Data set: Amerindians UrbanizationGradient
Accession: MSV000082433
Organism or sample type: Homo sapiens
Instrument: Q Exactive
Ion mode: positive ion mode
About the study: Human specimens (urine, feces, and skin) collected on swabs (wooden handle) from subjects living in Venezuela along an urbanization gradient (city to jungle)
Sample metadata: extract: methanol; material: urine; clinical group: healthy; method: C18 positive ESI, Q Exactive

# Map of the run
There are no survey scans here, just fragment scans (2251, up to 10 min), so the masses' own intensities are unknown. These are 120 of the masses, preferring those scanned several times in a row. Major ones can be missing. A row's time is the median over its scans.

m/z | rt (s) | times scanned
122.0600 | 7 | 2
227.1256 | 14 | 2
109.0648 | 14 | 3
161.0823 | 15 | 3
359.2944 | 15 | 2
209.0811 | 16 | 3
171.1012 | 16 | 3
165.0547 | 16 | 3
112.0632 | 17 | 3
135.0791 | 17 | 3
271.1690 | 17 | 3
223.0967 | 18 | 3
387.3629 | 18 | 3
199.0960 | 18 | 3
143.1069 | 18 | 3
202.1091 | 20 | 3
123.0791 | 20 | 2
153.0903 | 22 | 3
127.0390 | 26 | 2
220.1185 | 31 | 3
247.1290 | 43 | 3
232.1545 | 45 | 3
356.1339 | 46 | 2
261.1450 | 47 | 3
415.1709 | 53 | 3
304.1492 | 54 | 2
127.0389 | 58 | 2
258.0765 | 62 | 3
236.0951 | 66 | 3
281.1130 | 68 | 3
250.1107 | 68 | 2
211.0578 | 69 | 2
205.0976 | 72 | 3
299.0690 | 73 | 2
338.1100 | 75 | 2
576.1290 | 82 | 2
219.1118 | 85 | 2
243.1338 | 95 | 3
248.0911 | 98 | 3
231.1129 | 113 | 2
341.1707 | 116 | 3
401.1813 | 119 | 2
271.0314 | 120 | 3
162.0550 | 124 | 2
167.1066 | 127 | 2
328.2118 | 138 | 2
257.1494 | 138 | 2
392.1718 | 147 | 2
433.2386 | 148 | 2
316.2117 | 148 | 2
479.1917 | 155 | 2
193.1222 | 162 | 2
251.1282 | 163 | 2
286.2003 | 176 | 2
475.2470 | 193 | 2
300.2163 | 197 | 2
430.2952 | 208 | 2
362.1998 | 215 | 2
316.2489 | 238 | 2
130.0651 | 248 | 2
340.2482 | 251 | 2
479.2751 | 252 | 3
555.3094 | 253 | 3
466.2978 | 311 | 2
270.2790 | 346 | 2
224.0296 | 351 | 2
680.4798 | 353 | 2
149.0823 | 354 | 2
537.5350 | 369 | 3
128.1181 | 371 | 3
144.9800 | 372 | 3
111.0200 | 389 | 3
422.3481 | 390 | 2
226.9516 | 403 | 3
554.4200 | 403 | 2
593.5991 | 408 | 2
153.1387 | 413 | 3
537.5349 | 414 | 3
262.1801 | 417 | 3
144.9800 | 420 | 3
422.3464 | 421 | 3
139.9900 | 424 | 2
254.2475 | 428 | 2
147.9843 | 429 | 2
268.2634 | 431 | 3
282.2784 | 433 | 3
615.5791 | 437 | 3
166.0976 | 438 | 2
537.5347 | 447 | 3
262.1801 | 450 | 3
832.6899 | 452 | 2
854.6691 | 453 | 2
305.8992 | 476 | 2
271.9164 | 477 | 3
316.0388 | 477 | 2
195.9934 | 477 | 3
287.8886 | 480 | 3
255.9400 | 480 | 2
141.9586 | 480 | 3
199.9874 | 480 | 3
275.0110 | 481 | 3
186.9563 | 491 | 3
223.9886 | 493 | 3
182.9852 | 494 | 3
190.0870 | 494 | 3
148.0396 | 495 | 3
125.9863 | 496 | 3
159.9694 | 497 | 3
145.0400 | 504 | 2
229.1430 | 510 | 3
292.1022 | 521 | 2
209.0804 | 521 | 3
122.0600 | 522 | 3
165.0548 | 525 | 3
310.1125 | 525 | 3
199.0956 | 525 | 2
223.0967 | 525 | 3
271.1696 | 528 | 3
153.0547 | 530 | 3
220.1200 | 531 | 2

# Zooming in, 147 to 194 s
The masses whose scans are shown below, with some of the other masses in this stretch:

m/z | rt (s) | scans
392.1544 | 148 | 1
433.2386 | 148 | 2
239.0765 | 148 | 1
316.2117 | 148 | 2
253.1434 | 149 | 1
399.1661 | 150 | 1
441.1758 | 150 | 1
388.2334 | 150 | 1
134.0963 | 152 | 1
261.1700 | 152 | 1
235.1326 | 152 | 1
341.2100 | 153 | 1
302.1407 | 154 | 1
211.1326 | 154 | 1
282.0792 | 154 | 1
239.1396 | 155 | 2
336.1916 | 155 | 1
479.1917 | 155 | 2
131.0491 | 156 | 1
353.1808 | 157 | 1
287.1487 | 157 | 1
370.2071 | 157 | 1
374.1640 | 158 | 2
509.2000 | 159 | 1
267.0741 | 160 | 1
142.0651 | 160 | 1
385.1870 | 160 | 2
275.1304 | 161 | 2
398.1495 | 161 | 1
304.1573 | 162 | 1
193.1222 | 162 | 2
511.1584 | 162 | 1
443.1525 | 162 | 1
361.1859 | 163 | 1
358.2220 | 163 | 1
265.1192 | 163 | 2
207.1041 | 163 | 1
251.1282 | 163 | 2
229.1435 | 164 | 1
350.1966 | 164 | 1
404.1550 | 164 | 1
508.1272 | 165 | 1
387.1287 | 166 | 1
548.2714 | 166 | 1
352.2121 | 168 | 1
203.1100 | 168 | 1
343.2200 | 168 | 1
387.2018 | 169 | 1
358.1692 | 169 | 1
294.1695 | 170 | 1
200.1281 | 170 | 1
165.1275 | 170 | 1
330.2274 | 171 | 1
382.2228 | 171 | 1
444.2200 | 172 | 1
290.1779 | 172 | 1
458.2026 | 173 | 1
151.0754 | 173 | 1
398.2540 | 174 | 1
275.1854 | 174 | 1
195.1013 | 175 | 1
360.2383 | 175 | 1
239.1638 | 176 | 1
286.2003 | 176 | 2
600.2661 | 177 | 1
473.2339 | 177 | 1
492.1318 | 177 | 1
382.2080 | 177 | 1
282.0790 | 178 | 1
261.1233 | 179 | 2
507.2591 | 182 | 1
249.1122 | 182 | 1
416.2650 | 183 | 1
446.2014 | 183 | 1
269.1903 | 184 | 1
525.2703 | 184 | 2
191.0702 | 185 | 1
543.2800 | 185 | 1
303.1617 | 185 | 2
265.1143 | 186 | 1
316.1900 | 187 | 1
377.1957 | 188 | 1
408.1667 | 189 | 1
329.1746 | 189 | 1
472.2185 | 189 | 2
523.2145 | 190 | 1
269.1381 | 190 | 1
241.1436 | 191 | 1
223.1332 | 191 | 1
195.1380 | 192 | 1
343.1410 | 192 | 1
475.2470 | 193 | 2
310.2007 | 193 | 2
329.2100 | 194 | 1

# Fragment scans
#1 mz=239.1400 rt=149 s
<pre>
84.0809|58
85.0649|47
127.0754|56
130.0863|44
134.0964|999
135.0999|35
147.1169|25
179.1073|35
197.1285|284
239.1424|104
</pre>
Ion C12H19N2O3+, likely [M+H]+ of C12H18N2O3; structure open. Class: Carboxylic acids and derivatives.
Structure candidates for C12H18N2O3 [M+H]+, most likely first: CC(=O)NC(CCCCn1cccc1)C(=O)O (in silico) (0.20); other (0.80)
Annotated peaks: 197.1285 C10H17N2O2+ (C2H2O lost); 134.0964 C9H12N+; 130.0863 C6H12NO2+; 127.0754 C7H11O2+; 85.0649 C5H9O+; 84.0809 C5H10N+

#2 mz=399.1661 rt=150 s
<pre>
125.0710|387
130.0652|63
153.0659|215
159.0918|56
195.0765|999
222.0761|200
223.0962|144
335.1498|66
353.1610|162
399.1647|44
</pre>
Ion C20H23N4O5+, likely [M+H]+ of C20H22N4O5; structure open.
Structure candidates for C20H22N4O5 [M+H]+, most likely first: O=C(CC1NC(=O)C2CCCN2C1=O)NC(Cc1c[nH]c2ccccc12)C(=O)O (in silico) (0.21); other (0.79)
Annotated peaks: 399.1647 C20H23N4O5+ precursor; 353.1610 C19H21N4O3+ (CH2O2 lost); 335.1498 C19H19N4O2+ (CH2O2 + H2O lost); 223.0962 C12H15O4+; 222.0761 C11H12NO4+; 195.0765 C9H11N2O3+; 159.0918 C10H11N2+; 153.0659 C7H9N2O2+; 130.0652 C9H8N+; 125.0710 C6H9N2O+

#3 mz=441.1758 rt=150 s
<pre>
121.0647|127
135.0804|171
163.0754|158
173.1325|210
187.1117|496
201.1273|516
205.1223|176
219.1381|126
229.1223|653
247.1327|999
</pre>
Ion C21H29O10+, likely [M+H]+ of C21H28O10; structure open.
Annotated peaks: 247.1327 C15H19O3+; 229.1223 C15H17O2+; 219.1381 C14H19O2+; 205.1223 C13H17O2+; 201.1273 C14H17O+; 187.1117 C13H15O+; 173.1325 C13H17+; 163.0754 C10H11O2+; 135.0804 C9H11O+; 121.0647 C8H9O+

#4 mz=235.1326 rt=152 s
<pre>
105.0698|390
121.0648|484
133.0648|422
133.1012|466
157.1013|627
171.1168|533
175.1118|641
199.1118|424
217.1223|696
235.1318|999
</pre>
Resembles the [M+H]+ spectrum of Damsin (C=C1C(=O)OC2C1CCC(C)C1CCC(=O)C12C, m/z 249.1485); the precursor differs by -CH2. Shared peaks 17, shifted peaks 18. So [M+H]+ of C14H18O3. Likely change: one CH2 fewer (demethylated form or lower homolog). The scaffold is a hypothesis.
Annotated peaks: 235.1318 C14H19O3+ precursor; 217.1223 C14H17O2+ (H2O lost); 199.1118 C14H15O+ (2 H2O lost); 175.1118 C12H15O+ (C2H4O2 lost); 171.1168 C13H15+ (CH2O2 + H2O lost); 157.1013 C12H13+ (C2H6O3 lost); 133.1012 C10H13+; 133.0648 C9H9O+; 121.0648 C8H9O+; 105.0698 C8H9+

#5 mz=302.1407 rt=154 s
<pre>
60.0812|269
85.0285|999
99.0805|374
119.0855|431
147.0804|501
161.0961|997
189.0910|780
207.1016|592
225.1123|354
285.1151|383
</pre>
Ion formula C14H24NO4S+; adduct and structure open.
Annotated peaks: 285.1151 C14H21O4S+ (NH3 lost); 225.1123 C12H17O4+ (C2H7NS lost); 207.1016 C12H15O3+; 189.0910 C12H13O2+; 161.0961 C11H13O+; 147.0804 C10H11O+; 119.0855 C9H11+; 99.0805 C6H11O+; 85.0285 C4H5O2+

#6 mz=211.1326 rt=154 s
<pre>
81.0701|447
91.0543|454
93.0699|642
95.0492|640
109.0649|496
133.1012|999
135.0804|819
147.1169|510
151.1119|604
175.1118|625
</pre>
Ion C12H19O3+, likely [M+H]+ of C12H18O3; structure open.
Annotated peaks: 175.1118 C12H15O+ (2 H2O lost); 151.1119 C10H15O+ (C2H4O2 lost); 147.1169 C11H15+ (CH2O2 + H2O lost); 135.0804 C9H11O+ (C3H8O2 lost); 133.1012 C10H13+ (C2H6O3 lost); 109.0649 C7H9O+; 95.0492 C6H7O+; 93.0699 C7H9+; 91.0543 C7H7+; 81.0701 C6H9+

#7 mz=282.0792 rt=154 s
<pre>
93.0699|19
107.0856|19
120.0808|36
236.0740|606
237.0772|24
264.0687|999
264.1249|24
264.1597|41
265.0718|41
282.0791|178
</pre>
Tentative composition C13H16NO4S+.
Annotated peaks: 282.0791 C13H16NO4S+ precursor; 264.0687 C13H14NO3S+ (H2O lost); 236.0740 C12H14NO2S+ (CH2O2 lost)

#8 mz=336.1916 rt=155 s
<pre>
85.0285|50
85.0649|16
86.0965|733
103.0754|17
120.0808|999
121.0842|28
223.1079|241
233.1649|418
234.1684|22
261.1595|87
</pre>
Ion C17H26N3O4+, likely [M+H]+ of C17H25N3O4; structure open.
Structure candidates for C17H25N3O4 [M+H]+, most likely first: Ile-Phe-Gly, CCC(C)C(N)C(=O)NC(Cc1ccccc1)C(=O)NCC(=O)O (0.48); other (0.52)
Annotated peaks: 261.1595 C15H21N2O2+ (C2H5NO2 lost); 233.1649 C14H21N2O+; 223.1079 C11H15N2O3+; 120.0808 C8H10N+; 86.0965 C5H12N+; 85.0285 C4H5O2+

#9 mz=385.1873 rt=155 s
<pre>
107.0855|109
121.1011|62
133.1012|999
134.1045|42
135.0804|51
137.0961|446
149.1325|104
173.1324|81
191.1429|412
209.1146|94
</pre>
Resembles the [M+H-H2O]+ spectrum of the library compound (CC(=O)CCC1=C(C)C(OC2OC(CO)C(O)C(O)C2O)C(O)CC1(C)C, m/z 371.2064); the precursor differs by +O -H2. (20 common, 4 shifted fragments) Ion formula C19H29O8+. The link is tentative.
Annotated peaks: 191.1429 C13H19O+; 173.1324 C13H17+; 149.1325 C11H17+; 137.0961 C9H13O+; 135.0804 C9H11O+; 133.1012 C10H13+; 121.1011 C9H13+; 107.0855 C8H11+

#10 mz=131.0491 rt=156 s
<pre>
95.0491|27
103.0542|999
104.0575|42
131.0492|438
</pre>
Ion formula C9H7O+; adduct and structure open.
Annotated peaks: 131.0492 C9H7O+ precursor; 103.0542 C8H7+ (CO lost)

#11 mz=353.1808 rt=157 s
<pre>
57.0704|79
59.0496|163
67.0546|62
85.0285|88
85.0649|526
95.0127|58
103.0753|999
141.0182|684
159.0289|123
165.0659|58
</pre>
Low-mass fragments fit 103.0753 C5H11O2+, 95.0127 C5H3O2+, 85.0649 C5H9O+, 85.0285 C4H5O2+, 67.0546 C5H7+, 59.0496 C3H7O+, 57.0704 C4H9+. Formula: undetermined. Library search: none.

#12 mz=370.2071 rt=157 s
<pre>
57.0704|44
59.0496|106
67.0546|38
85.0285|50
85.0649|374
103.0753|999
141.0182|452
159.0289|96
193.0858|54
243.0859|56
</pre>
Low-mass fragments fit 103.0753 C5H11O2+, 85.0649 C5H9O+, 85.0285 C4H5O2+, 59.0496 C3H7O+. Formula: undetermined. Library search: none.

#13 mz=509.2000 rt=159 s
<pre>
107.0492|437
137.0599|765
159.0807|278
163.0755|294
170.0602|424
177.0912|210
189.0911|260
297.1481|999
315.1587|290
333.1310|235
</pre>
Tentative composition C25H33O11+.
Annotated peaks: 315.1587 C19H23O4+; 297.1481 C19H21O3+; 189.0911 C12H13O2+; 177.0912 C11H13O2+; 163.0755 C10H11O2+; 159.0807 C11H11O+; 137.0599 C8H9O2+; 107.0492 C7H7O+

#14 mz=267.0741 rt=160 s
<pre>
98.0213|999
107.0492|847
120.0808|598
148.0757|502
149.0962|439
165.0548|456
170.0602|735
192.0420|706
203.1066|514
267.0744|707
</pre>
Ion C13H12N2NaO3+, likely [M+Na]+ of C13H12N2O3; structure open.
Structure candidates for C13H12N2O3 [M+Na]+, most likely first: Indolyl-3-acryloylglycine, O=C(O)CNC(=O)C=Cc1c[nH]c2ccccc12 (0.18); 2-[3-(1H-indol-2-yl)prop-2-enoylamino]acetic acid, O=C(O)CNC(=O)C=Cc1cc2ccccc2[nH]1 (0.18); other (0.64)
Annotated peaks: 267.0744 C13H12N2NaO3+ precursor; 192.0420 C11H7NNaO+ (C2H5NO2 lost); 170.0602 C11H8NO+ (C2H4NNaO2 lost); 165.0548 C9H9O3+; 148.0757 C9H10NO+; 120.0808 C8H10N+; 107.0492 C7H7O+; 98.0213 C2H5NNaO2+

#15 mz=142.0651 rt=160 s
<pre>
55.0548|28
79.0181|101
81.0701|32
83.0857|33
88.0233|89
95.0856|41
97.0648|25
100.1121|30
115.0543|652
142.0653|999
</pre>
Ion formula C10H8N+; adduct and structure open. Possibly formed in the source.
Annotated peaks: 142.0653 C10H8N+ precursor; 115.0543 C9H7+ (HCN lost)

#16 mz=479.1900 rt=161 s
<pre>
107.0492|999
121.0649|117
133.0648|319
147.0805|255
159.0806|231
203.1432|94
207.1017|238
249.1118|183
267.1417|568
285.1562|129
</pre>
Ion C24H31O10+, likely [M+H]+ of C24H30O10; structure open. Class: Lignan glycosides.
Structure candidates for C24H30O10 [M+H]+, most likely first: Enterodiol glucuronide, O=C(O)C1OC(Oc2cccc(CC(CO)C(CO)Cc3cccc(O)c3)c2)C(O)C(O)C1O (0.11); other (0.89)
Annotated peaks: 249.1118 C14H17O4+; 207.1017 C12H15O3+; 203.1432 C14H19O+; 159.0806 C11H11O+; 147.0805 C10H11O+; 133.0648 C9H9O+; 121.0649 C8H9O+; 107.0492 C7H7O+

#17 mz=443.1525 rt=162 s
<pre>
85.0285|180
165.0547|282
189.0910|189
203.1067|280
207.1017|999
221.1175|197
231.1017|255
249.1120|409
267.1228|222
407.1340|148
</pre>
Tentative composition C20H27O11+. A better scan would help confirm this.
Annotated peaks: 407.1340 C20H23O9+ (2 H2O lost); 267.1228 C14H19O5+; 249.1120 C14H17O4+; 231.1017 C14H15O3+; 221.1175 C13H17O3+; 207.1017 C12H15O3+; 203.1067 C13H15O2+; 189.0910 C12H13O2+; 165.0547 C9H9O3+; 85.0285 C4H5O2+

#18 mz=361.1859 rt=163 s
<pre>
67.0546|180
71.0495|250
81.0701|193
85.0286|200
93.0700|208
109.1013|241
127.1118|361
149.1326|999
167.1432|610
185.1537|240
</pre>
Ion C17H29O8+, likely [M+H]+ of C17H28O8; structure open.
Annotated peaks: 185.1537 C11H21O2+; 167.1432 C11H19O+; 149.1326 C11H17+; 127.1118 C8H15O+; 109.1013 C8H13+; 93.0700 C7H9+; 85.0286 C4H5O2+; 81.0701 C6H9+; 71.0495 C4H7O+; 67.0546 C5H7+

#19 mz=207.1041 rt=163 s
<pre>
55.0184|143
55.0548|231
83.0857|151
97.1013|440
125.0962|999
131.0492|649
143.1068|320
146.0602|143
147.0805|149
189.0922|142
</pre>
Ion C9H19O3S+, likely [M+H]+ of C9H18O3S; structure open.
Structure candidates for C9H18O3S [M+H]+, most likely first: C[S+]([O-])CCCCCCCC(=O)O (in silico) (0.12); other (0.88)
Annotated peaks: 143.1068 C8H15O2+ (CH4OS lost); 125.0962 C8H13O+; 97.1013 C7H13+; 83.0857 C6H11+; 55.0548 C4H7+; 55.0184 C3H3O+

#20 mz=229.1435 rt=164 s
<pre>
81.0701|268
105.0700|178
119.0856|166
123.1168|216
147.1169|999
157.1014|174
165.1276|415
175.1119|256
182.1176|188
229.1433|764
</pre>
Tentative: FA 12:2;O2 (C12H20O4, [M+H]+).
Annotated peaks: 229.1433 C12H21O4+ precursor; 175.1119 C12H15O+ (3 H2O lost); 165.1276 C11H17O+ (CH2O2 + H2O lost); 157.1014 C12H13+; 147.1169 C11H15+; 123.1168 C9H15+; 119.0856 C9H11+; 105.0700 C8H9+; 81.0701 C6H9+

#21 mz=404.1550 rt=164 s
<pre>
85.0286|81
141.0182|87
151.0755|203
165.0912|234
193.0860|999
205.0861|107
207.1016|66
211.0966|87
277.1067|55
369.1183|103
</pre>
Ion C17H26NO10+, likely [M+NH4]+ of C17H22O10; structure open.
Structure candidates for C17H22O10 [M+NH4]+, most likely first: COc1cc(CCC(=O)OC2OC(C(=O)O)C(O)C(O)C2O)cc(OC)c1 (in silico) (0.16); 5-(3',5'-dihydroxyphenyl)-valeric acid-O-glucuronide, O=C(CCCCc1cc(O)cc(O)c1)OC1OC(C(=O)O)C(O)C(O)C1O (0.04); other (0.80)
Annotated peaks: 369.1183 C17H21O9+ (H2O + NH3 lost); 277.1067 C15H17O5+; 211.0966 C11H15O4+; 207.1016 C12H15O3+; 205.0861 C12H13O3+; 193.0860 C11H13O3+; 165.0912 C10H13O2+; 151.0755 C9H11O2+; 141.0182 C6H5O4+; 85.0286 C4H5O2+

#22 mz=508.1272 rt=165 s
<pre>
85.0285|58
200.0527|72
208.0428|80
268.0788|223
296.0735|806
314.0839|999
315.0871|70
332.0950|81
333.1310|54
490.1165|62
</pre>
Ranked ion formulas (unconfirmed): C23H26NO10S+, score 0.89. If C23H26NO10S+: peaks explained: 490.1165 C23H24NO9S+, 333.1310 C22H21OS+, 332.0950 C17H18NO4S+, 314.0839 C17H16NO3S+, 296.0735 C17H14NO2S+, 268.0788 C16H14NOS+, 208.0428 C10H10NO2S+, 200.0527 C12H10NS+, 85.0285 C4H5O2+. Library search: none.

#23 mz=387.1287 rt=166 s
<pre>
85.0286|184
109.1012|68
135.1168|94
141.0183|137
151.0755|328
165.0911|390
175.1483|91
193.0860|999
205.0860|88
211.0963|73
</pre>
Comes out with scan 21, and the two masses fit one molecule, C17H22O10, as [M+NH4]+ there and [M+H]+ here. That would make the ion C17H23O10+.
Structure candidates for C17H22O10 [M+H]+, most likely first: COc1cc(CCC(=O)OC2OC(C(=O)O)C(O)C(O)C2O)cc(OC)c1 (in silico) (0.13); other (0.87)
Annotated peaks: 211.0963 C11H15O4+; 205.0860 C12H13O3+; 193.0860 C11H13O3+; 175.1483 C13H19+; 165.0911 C10H13O2+; 151.0755 C9H11O2+; 141.0183 C6H5O4+; 135.1168 C10H15+; 109.1012 C8H13+; 85.0286 C4H5O2+

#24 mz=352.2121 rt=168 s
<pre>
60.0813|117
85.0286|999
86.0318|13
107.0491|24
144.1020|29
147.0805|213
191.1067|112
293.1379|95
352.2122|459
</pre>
Tentative composition C19H30NO5+.
Annotated peaks: 352.2122 C19H30NO5+ precursor; 293.1379 C16H21O5+ (C3H9N lost); 191.1067 C12H15O2+; 147.0805 C10H11O+; 85.0286 C4H5O2+; 60.0813 C3H10N+

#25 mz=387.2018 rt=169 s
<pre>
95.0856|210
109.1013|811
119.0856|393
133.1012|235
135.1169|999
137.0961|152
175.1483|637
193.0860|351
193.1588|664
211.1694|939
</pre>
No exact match. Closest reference: a known compound, CC1=C(CCC(C)OC2OC(CO)C(O)C(O)C2O)C(C)(C)CC(=O)C1 ([M+H]+ 373.2221), shifted by +13.9793 (+O -H2). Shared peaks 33, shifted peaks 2. Ion C19H31O8+, neutral C19H30O8. Reads as CH2 oxidized to a carbonyl.
Annotated peaks: 211.1694 C13H23O2+; 193.1588 C13H21O+; 175.1483 C13H19+; 137.0961 C9H13O+; 135.1169 C10H15+; 133.1012 C10H13+; 119.0856 C9H11+; 109.1013 C8H13+; 95.0856 C7H11+

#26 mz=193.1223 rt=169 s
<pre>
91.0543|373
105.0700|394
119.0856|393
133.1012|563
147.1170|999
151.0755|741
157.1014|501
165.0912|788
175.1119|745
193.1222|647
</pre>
Comes out with scan 20, and together they fit one molecule, C12H20O4, as [M+H]+ there and [M+H-2H2O]+ here. The ion is then C12H17O2+.
Annotated peaks: 193.1222 C12H17O2+ precursor; 175.1119 C12H15O+ (H2O lost); 165.0912 C10H13O2+ (C2H4 lost); 157.1014 C12H13+ (2 H2O lost); 151.0755 C9H11O2+ (C3H6 lost); 147.1170 C11H15+ (CH2O2 lost); 133.1012 C10H13+ (C2H4O2 lost); 119.0856 C9H11+ (C3H6O2 lost); 105.0700 C8H9+ (C4H8O2 lost); 91.0543 C7H7+

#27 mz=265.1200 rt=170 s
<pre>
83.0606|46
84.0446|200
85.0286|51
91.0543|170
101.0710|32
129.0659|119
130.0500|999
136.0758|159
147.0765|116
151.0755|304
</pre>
Best structure, with high confidence: Phenylacetylglutamine, NC(=O)CCC(NC(=O)Cc1ccccc1)C(=O)O (C13H16N2O4, [M+H]+).
Structure candidates for C13H16N2O4 [M+H]+, most likely first: Phenylacetylglutamine, NC(=O)CCC(NC(=O)Cc1ccccc1)C(=O)O (0.94); other (0.06)
Annotated peaks: 151.0755 C9H11O2+; 147.0765 C5H11N2O3+ from *NC(CCC(N)=O)C(=O)O; 136.0758 C8H10NO+ from *NC(=O)Cc1ccccc1; 130.0500 C5H8NO3+ from *C(CCC(N)=O)C(=O)O; 129.0659 C5H9N2O2+; 91.0543 C7H7+ benzyl/tropylium; 85.0286 C4H5O2+; 84.0446 C4H6NO+; 83.0606 C4H7N2+

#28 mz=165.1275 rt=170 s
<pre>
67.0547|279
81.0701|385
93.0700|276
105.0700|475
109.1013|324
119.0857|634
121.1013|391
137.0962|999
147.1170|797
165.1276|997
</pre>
The ion is best explained as C11H17O+.
Annotated peaks: 165.1276 C11H17O+ precursor; 147.1170 C11H15+ (H2O lost); 137.0962 C9H13O+ (C2H4 lost); 121.1013 C9H13+ (C2H4O lost); 119.0857 C9H11+ (C2H6O lost); 109.1013 C8H13+ (C3H4O lost); 105.0700 C8H9+ (C3H8O lost); 93.0700 C7H9+ (C4H8O lost); 81.0701 C6H9+ (C5H8O lost); 67.0547 C5H7+ (C6H10O lost)

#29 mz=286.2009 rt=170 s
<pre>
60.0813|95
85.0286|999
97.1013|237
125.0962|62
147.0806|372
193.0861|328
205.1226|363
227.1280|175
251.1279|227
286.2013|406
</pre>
Level 3: CAR 8:1 | C15H27NO4 | [M+H]+. Double-bond position and branching are not determined.
Annotated peaks: 286.2013 C15H28NO4+ precursor; 227.1280 C12H19O4+ (C3H9N lost); 205.1226 C13H17O2+; 147.0806 C10H11O+; 125.0962 C8H13O+; 97.1013 C7H13+; 85.0286 C4H5O2+; 60.0813 C3H10N+

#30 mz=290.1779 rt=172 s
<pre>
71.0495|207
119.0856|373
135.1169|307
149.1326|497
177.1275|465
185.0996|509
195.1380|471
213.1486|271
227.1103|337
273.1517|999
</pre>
Tentative composition C14H28NO3S+.
Annotated peaks: 273.1517 C14H25O3S+ (NH3 lost); 227.1103 C12H19O2S+; 213.1486 C12H21O3+ (C2H7NS lost); 195.1380 C12H19O2+; 185.0996 C10H17OS+; 177.1275 C12H17O+; 149.1326 C11H17+; 135.1169 C10H15+; 119.0856 C9H11+; 71.0495 C4H7O+

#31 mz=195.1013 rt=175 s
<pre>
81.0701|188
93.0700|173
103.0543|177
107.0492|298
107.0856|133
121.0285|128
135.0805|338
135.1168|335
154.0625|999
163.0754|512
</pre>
[M+H]+ of C11H14O3. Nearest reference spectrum 4-Allyl-2,6-dimethoxyphenol, C=CCc1cc(OC)c(O)c(OC)c1; the fit is partial, so an isomer is as likely.
Annotated peaks: 163.0754 C10H11O2+ (CH4O lost); 154.0625 C8H10O3+•; 135.0805 C9H11O+ (C2H4O2 lost); 107.0492 C7H7O+ (C4H8O2 lost); 103.0543 C8H7+ (C3H8O3 lost)

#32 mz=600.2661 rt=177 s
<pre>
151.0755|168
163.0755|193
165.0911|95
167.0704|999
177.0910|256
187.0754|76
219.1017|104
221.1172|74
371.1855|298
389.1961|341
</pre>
Ion C28H42NO13+, likely [M+NH4]+ of C28H38O13; structure open.
Annotated peaks: 389.1961 C22H29O6+; 371.1855 C22H27O5+; 221.1172 C13H17O3+; 219.1017 C13H15O3+; 187.0754 C12H11O2+; 177.0910 C11H13O2+; 167.0704 C9H11O3+; 165.0911 C10H13O2+; 163.0755 C10H11O2+; 151.0755 C9H11O2+

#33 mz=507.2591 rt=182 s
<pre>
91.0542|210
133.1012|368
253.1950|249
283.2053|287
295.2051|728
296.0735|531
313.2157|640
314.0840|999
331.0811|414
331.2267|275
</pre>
Ion formula C27H39O9+; adduct and structure open.
Structure candidates, most likely first: Cortolone-3-glucuronide, CC12CC(OC3OC(C(=O)O)C(O)C(O)C3O)CCC1CCC1C2C(=O)CC2(C)C1CCC2(O)C(O)CO as [M+H-2H2O]+ (0.18); CC12CCC(OC3OC(C(=O)O)C(O)C(O)C3O)CC1CCC1C2C(O)CC2(C)C1CCC2(O)C(=O)CO as [M+H-2H2O]+ (0.11); CC12CC(=O)C3C(CCC4CC(OC5OC(C(=O)O)C(O)C(O)C5O)CCC43C)C1CCC2C(=O)CO as [M+H-H2O]+ (0.06); CC12CC(=O)C3C(CCC4CC(O)CCC43C)C1CCC2C(=O)COC1OC(C(=O)O)C(O)C(O)C1O as [M+H-H2O]+ (0.04); other (0.61)
Annotated peaks: 331.2267 C21H31O3+; 313.2157 C21H29O2+; 295.2051 C21H27O+; 283.2053 C20H27O+; 253.1950 C19H25+; 133.1012 C10H13+; 91.0542 C7H7+

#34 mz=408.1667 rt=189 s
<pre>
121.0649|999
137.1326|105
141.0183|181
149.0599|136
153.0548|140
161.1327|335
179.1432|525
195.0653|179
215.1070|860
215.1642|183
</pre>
Low-mass fragments fit 161.1327 C12H17+, 153.0548 C8H9O3+, 137.1326 C10H17+, 121.0649 C8H9O+. Ranked ion formulas (unconfirmed): C20H26NO8+, score 0.13. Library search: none.

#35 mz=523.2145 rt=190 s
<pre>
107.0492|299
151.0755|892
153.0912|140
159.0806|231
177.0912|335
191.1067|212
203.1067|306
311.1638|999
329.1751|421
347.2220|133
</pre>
Low-mass fragments fit 107.0492 C7H7O+. Ranked ion formulas (unconfirmed): C21H35N2O13+, score 0.28; C26H35O11+, score 0.17. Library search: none.

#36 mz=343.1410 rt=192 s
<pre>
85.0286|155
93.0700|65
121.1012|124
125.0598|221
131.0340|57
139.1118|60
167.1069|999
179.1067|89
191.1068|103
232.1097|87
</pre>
Low-mass fragments fit 139.1118 C9H15O+, 125.0598 C7H9O2+, 121.1012 C9H13+, 93.0700 C7H9+, 85.0286 C4H5O2+. Ranked ion formulas (unconfirmed): C17H19N4O4+, score 0.13. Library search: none.

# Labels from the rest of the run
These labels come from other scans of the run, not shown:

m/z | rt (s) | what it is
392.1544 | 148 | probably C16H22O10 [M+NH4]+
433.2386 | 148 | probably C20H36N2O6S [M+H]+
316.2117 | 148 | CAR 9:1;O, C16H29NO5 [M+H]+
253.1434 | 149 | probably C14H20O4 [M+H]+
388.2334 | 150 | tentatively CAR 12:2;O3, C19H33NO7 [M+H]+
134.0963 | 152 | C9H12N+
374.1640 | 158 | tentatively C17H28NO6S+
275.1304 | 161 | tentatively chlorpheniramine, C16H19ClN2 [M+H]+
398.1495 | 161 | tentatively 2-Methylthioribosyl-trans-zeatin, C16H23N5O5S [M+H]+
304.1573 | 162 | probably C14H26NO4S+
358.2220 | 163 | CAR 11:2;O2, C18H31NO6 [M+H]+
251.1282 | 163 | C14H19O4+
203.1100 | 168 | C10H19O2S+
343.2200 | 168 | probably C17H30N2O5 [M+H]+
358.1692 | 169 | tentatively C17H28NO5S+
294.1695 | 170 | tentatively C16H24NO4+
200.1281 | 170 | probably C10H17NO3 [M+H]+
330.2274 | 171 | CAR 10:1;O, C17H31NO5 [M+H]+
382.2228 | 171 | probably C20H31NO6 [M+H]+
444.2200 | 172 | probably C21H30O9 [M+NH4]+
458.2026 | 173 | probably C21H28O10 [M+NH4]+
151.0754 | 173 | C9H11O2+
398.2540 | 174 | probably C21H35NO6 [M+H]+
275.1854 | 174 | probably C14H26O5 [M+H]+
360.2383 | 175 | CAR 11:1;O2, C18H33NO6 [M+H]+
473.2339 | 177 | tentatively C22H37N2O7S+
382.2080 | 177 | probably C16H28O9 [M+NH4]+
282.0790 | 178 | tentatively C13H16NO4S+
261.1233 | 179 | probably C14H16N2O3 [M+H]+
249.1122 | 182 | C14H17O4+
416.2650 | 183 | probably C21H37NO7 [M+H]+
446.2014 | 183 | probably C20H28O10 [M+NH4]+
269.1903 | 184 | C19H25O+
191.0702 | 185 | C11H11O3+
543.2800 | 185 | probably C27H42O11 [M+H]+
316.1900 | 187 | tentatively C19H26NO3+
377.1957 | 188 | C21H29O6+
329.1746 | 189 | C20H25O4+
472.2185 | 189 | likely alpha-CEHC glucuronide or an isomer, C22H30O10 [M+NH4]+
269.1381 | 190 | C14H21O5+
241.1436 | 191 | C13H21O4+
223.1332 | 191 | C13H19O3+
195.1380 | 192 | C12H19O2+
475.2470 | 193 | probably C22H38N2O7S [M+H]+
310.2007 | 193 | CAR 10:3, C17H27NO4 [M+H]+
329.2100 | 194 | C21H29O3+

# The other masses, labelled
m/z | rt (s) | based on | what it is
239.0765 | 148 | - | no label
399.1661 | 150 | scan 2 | probably C20H22N4O5 [M+H]+
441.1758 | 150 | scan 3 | probably C21H28O10 [M+H]+
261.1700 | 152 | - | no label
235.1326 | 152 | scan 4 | probably C14H18O3 [M+H]+
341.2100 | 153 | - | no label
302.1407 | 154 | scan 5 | C14H24NO4S+
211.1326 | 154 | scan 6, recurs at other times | probably C12H18O3 [M+H]+ (perhaps background, or a peak's tail)
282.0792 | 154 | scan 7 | tentatively C13H16NO4S+
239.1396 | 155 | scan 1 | probably C12H18N2O3 [M+H]+
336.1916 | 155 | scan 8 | probably C17H25N3O4 [M+H]+
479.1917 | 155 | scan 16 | probably C24H30O10 [M+H]+
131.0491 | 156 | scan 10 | C9H7O+
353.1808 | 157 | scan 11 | no label
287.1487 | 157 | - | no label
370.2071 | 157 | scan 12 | no label
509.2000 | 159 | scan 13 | tentatively C25H33O11+
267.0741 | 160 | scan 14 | probably C13H12N2O3 [M+Na]+
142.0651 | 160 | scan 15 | probably C10H8N+
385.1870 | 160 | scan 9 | C19H29O8+
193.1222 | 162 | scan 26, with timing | probably [M+H-2H2O]+ of the molecule that gives 229.1435 (tentatively FA 12:2;O2 or an isomer)
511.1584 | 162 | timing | probably [2M+Na]+ of the molecule that gives 267.0741 (C13H12N2O3)
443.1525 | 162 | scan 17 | tentatively C20H27O11+
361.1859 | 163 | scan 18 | probably C17H28O8 [M+H]+
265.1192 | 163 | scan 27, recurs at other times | Phenylacetylglutamine, C13H16N2O4 [M+H]+ (perhaps background, or a peak's tail)
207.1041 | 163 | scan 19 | probably C9H18O3S [M+H]+
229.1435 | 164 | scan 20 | tentatively FA 12:2;O2 or an isomer, C12H20O4 [M+H]+
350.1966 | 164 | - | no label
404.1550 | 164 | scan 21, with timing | probably [M+NH4]+ of the molecule that gives 387.1287 (C17H22O10)
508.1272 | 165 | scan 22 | no label
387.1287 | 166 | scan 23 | probably C17H22O10 [M+H]+
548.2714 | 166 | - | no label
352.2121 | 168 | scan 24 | tentatively C19H30NO5+
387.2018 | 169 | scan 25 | probably C19H30O8 [M+H]+
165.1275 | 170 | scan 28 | C11H17O+
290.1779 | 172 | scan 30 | tentatively C14H28NO3S+
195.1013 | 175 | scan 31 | tentatively 4-Allyl-2,6-dimethoxyphenol or an isomer, C11H14O3 [M+H]+
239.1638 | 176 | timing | probably [M+H-2H2O]+ of the molecule that gives 275.1854 (C14H26O5)
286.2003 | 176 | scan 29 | CAR 8:1, C15H27NO4 [M+H]+
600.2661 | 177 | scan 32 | probably C28H38O13 [M+NH4]+
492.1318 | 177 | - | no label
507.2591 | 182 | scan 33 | C27H39O9+
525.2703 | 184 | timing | probably [M+H-H2O]+ of the molecule that gives 543.2800 (C27H42O11)
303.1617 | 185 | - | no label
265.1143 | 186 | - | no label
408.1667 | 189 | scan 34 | no label
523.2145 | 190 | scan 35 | no label
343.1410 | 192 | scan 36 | no label

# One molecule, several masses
- At 160 s, 2 masses probably come from one molecule, C13H12N2O3: 267.0741 [M+Na]+ and 511.1584 [2M+Na]+.
- At 164 s, 2 masses probably come from one molecule, tentatively FA 12:2;O2 or an isomer (C12H20O4): 229.1435 [M+H]+ and 193.1222 [M+H-2H2O]+.
- At 166 s, 2 masses probably come from one molecule, C17H22O10: 387.1287 [M+H]+ and 404.1550 [M+NH4]+.
- At 174 s, 2 masses probably come from one molecule, C14H26O5: 275.1854 [M+H]+ and 239.1638 [M+H-2H2O]+.
- At 185 s, 2 masses probably come from one molecule, C27H42O11: 543.2800 [M+H]+ and 525.2703 [M+H-H2O]+.